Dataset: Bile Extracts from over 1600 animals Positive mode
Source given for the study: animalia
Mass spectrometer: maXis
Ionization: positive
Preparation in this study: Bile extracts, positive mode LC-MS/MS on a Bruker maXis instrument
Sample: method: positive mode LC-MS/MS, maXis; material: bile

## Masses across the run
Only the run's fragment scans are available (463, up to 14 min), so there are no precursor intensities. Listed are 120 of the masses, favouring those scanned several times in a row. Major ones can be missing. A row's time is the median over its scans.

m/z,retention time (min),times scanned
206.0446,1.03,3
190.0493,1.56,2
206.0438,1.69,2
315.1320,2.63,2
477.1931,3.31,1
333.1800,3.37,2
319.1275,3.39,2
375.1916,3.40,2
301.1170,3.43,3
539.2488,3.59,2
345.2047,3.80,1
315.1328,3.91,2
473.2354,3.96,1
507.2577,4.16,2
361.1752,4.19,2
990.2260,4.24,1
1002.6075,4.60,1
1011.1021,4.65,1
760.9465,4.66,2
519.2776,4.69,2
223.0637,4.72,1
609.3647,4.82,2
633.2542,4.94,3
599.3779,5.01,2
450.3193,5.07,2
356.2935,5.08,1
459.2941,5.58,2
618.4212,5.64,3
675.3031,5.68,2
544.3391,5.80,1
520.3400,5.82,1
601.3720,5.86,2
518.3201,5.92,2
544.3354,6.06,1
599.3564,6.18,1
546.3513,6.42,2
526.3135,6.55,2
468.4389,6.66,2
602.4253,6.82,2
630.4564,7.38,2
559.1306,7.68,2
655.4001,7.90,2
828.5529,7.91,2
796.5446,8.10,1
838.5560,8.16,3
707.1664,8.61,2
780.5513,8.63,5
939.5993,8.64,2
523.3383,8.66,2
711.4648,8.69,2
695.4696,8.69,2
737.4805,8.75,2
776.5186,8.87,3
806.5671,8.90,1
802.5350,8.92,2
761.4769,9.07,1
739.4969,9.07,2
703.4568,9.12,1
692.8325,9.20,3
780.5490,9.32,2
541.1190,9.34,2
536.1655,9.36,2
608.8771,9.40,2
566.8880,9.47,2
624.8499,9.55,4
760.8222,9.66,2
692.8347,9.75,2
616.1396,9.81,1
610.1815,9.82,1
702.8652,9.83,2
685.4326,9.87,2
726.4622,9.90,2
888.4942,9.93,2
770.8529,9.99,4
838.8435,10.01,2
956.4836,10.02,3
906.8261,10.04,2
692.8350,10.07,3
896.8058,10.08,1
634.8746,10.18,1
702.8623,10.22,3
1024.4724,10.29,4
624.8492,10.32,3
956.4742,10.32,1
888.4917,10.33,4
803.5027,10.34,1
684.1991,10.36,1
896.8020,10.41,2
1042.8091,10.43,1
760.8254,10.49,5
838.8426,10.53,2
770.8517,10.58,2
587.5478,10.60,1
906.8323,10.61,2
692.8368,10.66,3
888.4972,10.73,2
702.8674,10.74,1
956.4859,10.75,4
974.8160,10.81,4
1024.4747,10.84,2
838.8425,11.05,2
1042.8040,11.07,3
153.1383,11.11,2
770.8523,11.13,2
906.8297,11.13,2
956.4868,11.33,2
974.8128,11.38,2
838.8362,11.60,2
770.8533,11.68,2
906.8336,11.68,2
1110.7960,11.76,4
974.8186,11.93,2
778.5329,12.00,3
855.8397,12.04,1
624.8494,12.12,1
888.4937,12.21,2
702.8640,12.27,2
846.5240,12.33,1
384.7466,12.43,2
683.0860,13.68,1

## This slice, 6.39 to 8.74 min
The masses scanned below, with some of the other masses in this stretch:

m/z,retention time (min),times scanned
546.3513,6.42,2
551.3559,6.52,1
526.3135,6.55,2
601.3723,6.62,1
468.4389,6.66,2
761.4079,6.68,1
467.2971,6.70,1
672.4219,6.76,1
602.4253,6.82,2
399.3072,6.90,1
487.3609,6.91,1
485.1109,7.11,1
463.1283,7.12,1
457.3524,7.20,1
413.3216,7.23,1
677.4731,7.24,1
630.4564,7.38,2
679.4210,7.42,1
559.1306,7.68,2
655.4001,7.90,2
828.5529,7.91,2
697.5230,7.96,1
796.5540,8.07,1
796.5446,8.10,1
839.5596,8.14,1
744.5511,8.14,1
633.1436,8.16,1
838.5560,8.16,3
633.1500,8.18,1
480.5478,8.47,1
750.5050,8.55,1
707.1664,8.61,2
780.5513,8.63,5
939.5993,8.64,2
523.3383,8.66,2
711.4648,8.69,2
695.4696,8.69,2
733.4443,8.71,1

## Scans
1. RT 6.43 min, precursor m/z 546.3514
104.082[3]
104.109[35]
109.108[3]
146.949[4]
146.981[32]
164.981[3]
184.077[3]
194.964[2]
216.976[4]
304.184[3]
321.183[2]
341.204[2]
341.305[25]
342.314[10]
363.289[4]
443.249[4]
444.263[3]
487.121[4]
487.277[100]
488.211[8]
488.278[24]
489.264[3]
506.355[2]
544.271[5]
A weak lead: LPC 18:0, C26H54NO7P, [M+Na]+. Confidence 0.53.

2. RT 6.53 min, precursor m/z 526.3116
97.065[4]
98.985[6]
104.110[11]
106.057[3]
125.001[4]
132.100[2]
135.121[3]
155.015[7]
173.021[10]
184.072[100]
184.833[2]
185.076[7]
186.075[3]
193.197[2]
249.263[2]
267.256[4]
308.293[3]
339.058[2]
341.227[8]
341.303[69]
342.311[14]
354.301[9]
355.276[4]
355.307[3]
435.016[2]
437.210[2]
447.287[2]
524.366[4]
Fragment formulas: 341.303 C21H41O3+, 184.072 C5H15NO4P+. A weak lead: LPS 18:0, C24H48NO9P, [M+H]+. Confidence 0.56.

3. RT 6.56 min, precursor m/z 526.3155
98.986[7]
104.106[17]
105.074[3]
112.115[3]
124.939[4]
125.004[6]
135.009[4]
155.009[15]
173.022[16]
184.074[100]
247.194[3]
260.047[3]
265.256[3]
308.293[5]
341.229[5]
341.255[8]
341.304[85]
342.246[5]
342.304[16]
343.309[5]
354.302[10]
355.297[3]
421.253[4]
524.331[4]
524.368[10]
Fragment formulas: 354.302 C21H40NO3+, 341.304 C21H41O3+, 155.009 C3H8O5P+, 104.106 C5H14NO+. A weak lead: LPS 18:0, C24H48NO9P, [M+H]+. Confidence 0.56.

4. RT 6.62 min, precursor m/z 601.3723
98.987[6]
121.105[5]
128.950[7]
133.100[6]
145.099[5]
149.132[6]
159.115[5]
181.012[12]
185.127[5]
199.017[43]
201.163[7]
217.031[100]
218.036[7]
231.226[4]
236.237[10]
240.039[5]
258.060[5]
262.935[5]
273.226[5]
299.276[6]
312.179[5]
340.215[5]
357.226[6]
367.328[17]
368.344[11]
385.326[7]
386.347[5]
Likely formula C33H54O8 ([M+Na]+, ion C33H54NaO8+). Confidence 0.86.

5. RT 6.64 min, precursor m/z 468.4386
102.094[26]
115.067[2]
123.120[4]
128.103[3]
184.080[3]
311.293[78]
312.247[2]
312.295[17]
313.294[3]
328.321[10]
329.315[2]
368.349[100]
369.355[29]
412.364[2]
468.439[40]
[M+H]+ of C29H57NO3; a weak lead is CCCCCCCCCCCCCCCCCC(=O)OCCN1C(C)(C)CC(O)CC1(C)C or something close to it. Confidence 0.70. Likely class: Fatty Acyls. This scan alone may not settle the call.

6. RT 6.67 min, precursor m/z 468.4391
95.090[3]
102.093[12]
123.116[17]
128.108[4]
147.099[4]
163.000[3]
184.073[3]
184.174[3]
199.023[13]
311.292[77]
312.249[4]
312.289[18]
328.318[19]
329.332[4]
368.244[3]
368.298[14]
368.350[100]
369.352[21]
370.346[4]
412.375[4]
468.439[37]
Peaks explained: 368.350 C23H46NO2+, 328.318 C20H42NO2+, 311.292 C20H39O2+. [M+H]+ of C29H57NO3; a weak lead is CCCCCCCCCCCCCCCCCC(=O)OCCN1C(C)(C)CC(O)CC1(C)C or something close to it. Confidence 0.61. Likely class: Fatty Acyls.

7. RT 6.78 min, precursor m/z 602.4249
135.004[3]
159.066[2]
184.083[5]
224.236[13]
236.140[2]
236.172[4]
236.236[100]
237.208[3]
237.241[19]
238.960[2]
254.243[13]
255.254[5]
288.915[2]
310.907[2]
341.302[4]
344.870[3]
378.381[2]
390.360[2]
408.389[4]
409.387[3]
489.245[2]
Ion formula probably C36H62KNNaO2+. Another ion of the same compound would help confirm this. Confidence 0.74.

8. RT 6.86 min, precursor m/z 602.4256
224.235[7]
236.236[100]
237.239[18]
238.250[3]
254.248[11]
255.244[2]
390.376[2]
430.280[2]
Ion formula probably C36H62KNNaO2+. Another ion of the same compound would help confirm this. Confidence 0.81.

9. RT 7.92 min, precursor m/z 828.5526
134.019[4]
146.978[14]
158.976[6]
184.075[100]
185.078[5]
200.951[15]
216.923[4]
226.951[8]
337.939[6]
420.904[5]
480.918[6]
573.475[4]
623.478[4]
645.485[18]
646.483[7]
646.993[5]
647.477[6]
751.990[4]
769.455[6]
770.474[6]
Ion formula probably C46H80NNaO8P+. Confidence 0.85. Likely class: Glycerophospholipids.

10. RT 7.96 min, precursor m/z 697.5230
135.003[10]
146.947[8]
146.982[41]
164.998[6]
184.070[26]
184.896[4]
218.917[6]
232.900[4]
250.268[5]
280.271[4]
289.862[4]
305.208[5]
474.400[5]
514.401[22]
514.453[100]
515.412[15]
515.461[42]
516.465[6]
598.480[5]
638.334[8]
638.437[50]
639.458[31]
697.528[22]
Fragment formulas: 146.982 C2H5NaO4P+, 146.947 C3O5P+. [M+Na]+ of SM 32:1;O2, C37H75N2O6P. Confidence 0.99.

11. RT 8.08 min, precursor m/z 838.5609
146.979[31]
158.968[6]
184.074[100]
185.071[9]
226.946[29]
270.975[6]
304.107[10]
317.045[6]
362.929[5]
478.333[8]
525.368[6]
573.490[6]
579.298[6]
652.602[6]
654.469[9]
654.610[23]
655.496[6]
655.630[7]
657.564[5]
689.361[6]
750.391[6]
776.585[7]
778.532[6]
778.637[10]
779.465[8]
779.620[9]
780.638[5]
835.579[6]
Ion formula probably C46H81NO10P+. Confidence 0.56.

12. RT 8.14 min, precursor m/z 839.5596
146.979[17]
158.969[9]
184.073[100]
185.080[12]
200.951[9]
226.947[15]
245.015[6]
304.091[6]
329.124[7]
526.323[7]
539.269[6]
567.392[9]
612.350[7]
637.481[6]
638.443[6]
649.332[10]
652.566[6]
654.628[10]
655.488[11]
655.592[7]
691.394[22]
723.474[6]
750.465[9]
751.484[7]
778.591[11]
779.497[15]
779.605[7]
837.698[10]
Likely the lipid PC 38:6;O2 (C46H80NO10P, [M+H]+). The selected precursor is its M+1 isotope peak. Confidence 0.70.

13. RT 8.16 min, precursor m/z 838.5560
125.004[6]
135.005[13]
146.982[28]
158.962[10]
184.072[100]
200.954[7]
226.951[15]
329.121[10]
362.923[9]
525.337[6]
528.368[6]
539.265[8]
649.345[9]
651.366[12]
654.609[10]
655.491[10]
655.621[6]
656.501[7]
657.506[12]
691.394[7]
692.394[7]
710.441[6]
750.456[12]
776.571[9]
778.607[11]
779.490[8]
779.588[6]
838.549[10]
Fragment formulas: 779.490 C43H72O10P+, 710.441 C38H65NO9P+, 651.366 C35H56O9P+, 184.072 C5H15NO4P+. Likely the lipid PC 38:6;O2 (C46H80NO10P, [M+H]+). Confidence 0.76.

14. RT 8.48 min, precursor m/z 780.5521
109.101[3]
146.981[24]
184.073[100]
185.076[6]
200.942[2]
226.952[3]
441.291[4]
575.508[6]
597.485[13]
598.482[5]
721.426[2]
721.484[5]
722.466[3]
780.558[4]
Fragments: 575.508 C37H67O4+, 146.981 C2H5NaO4P+. Ion formula probably C42H80NNaO8P+. Confidence 0.62. Likely class: Glycerophospholipids.

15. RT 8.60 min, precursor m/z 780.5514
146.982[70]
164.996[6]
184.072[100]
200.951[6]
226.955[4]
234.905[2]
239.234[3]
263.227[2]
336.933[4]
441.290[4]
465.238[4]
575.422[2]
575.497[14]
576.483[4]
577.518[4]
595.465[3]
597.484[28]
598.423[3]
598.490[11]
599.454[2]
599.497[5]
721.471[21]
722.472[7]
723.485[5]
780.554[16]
Ion formula probably C42H80NNaO8P+. Confidence 0.62.

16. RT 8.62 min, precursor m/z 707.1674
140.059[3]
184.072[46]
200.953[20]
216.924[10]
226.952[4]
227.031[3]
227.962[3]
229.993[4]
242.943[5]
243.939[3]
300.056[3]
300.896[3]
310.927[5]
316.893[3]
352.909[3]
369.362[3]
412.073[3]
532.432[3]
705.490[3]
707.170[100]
Reads as siloxane background ion. This scan alone may not settle the call. Confidence 0.93.

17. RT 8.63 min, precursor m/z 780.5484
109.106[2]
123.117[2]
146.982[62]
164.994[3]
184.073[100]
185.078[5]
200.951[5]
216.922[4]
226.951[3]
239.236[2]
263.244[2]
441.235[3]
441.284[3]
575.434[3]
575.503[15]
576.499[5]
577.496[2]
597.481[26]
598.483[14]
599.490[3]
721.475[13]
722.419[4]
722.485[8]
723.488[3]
Peaks explained: 721.475 C39H71NaO8P+, 146.982 C2H5NaO4P+. Ion formula probably C42H80NNaO8P+. Confidence 0.62. Likely class: Glycerophospholipids.

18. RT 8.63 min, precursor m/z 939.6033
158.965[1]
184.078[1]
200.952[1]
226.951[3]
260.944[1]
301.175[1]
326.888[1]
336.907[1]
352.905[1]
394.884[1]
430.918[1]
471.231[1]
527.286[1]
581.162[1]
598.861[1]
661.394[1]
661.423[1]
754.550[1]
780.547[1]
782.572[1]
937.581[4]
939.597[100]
Ion formula probably C51H88O13P+. This scan alone may not settle the call.

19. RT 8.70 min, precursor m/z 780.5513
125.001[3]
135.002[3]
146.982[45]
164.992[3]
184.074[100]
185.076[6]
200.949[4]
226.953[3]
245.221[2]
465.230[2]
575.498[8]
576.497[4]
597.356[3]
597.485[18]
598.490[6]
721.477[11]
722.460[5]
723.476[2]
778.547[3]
Fragments: 721.477 C39H71NaO8P+, 146.982 C2H5NaO4P+. Ion formula probably C42H80NNaO8P+. Confidence 0.62. Likely class: Glycerophospholipids.

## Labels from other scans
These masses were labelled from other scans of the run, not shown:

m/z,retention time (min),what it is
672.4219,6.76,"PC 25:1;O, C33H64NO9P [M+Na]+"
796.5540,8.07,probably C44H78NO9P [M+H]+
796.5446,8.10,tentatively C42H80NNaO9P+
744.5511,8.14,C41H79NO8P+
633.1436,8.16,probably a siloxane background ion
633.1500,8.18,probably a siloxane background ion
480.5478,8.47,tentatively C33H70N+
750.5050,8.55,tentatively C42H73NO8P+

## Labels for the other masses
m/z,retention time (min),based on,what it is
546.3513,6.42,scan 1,"tentatively LPC 18:0, C26H54NO7P [M+Na]+"
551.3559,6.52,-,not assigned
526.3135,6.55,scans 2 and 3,"tentatively LPS 18:0, C24H48NO9P [M+H]+"
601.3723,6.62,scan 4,probably C33H54O8 [M+Na]+
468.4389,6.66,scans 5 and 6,"tentatively CCCCCCCCCCCCCCCCCC(=O)OCCN1C(C)(C)CC(O)CC1(C)C or an isomer, C29H57NO3 [M+H]+, usually a lab contaminant"
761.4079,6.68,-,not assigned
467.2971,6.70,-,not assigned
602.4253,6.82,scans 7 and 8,tentatively C36H62KNNaO2+
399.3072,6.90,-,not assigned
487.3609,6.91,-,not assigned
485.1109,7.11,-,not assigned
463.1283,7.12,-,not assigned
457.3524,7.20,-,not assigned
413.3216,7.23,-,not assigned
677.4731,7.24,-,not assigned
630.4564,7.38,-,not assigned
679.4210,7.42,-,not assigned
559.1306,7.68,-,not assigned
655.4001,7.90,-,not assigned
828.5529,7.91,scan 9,tentatively C46H80NNaO8P+
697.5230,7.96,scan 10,"SM 32:1;O2, C37H75N2O6P [M+Na]+"
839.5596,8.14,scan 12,perhaps an isotope peak of C46H81NO10P+
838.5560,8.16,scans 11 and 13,"likely PC 38:6;O2, C46H80NO10P [M+H]+"
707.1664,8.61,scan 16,probably a siloxane background ion
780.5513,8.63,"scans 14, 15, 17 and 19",tentatively C42H80NNaO8P+
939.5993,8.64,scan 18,tentatively C51H88O13P+
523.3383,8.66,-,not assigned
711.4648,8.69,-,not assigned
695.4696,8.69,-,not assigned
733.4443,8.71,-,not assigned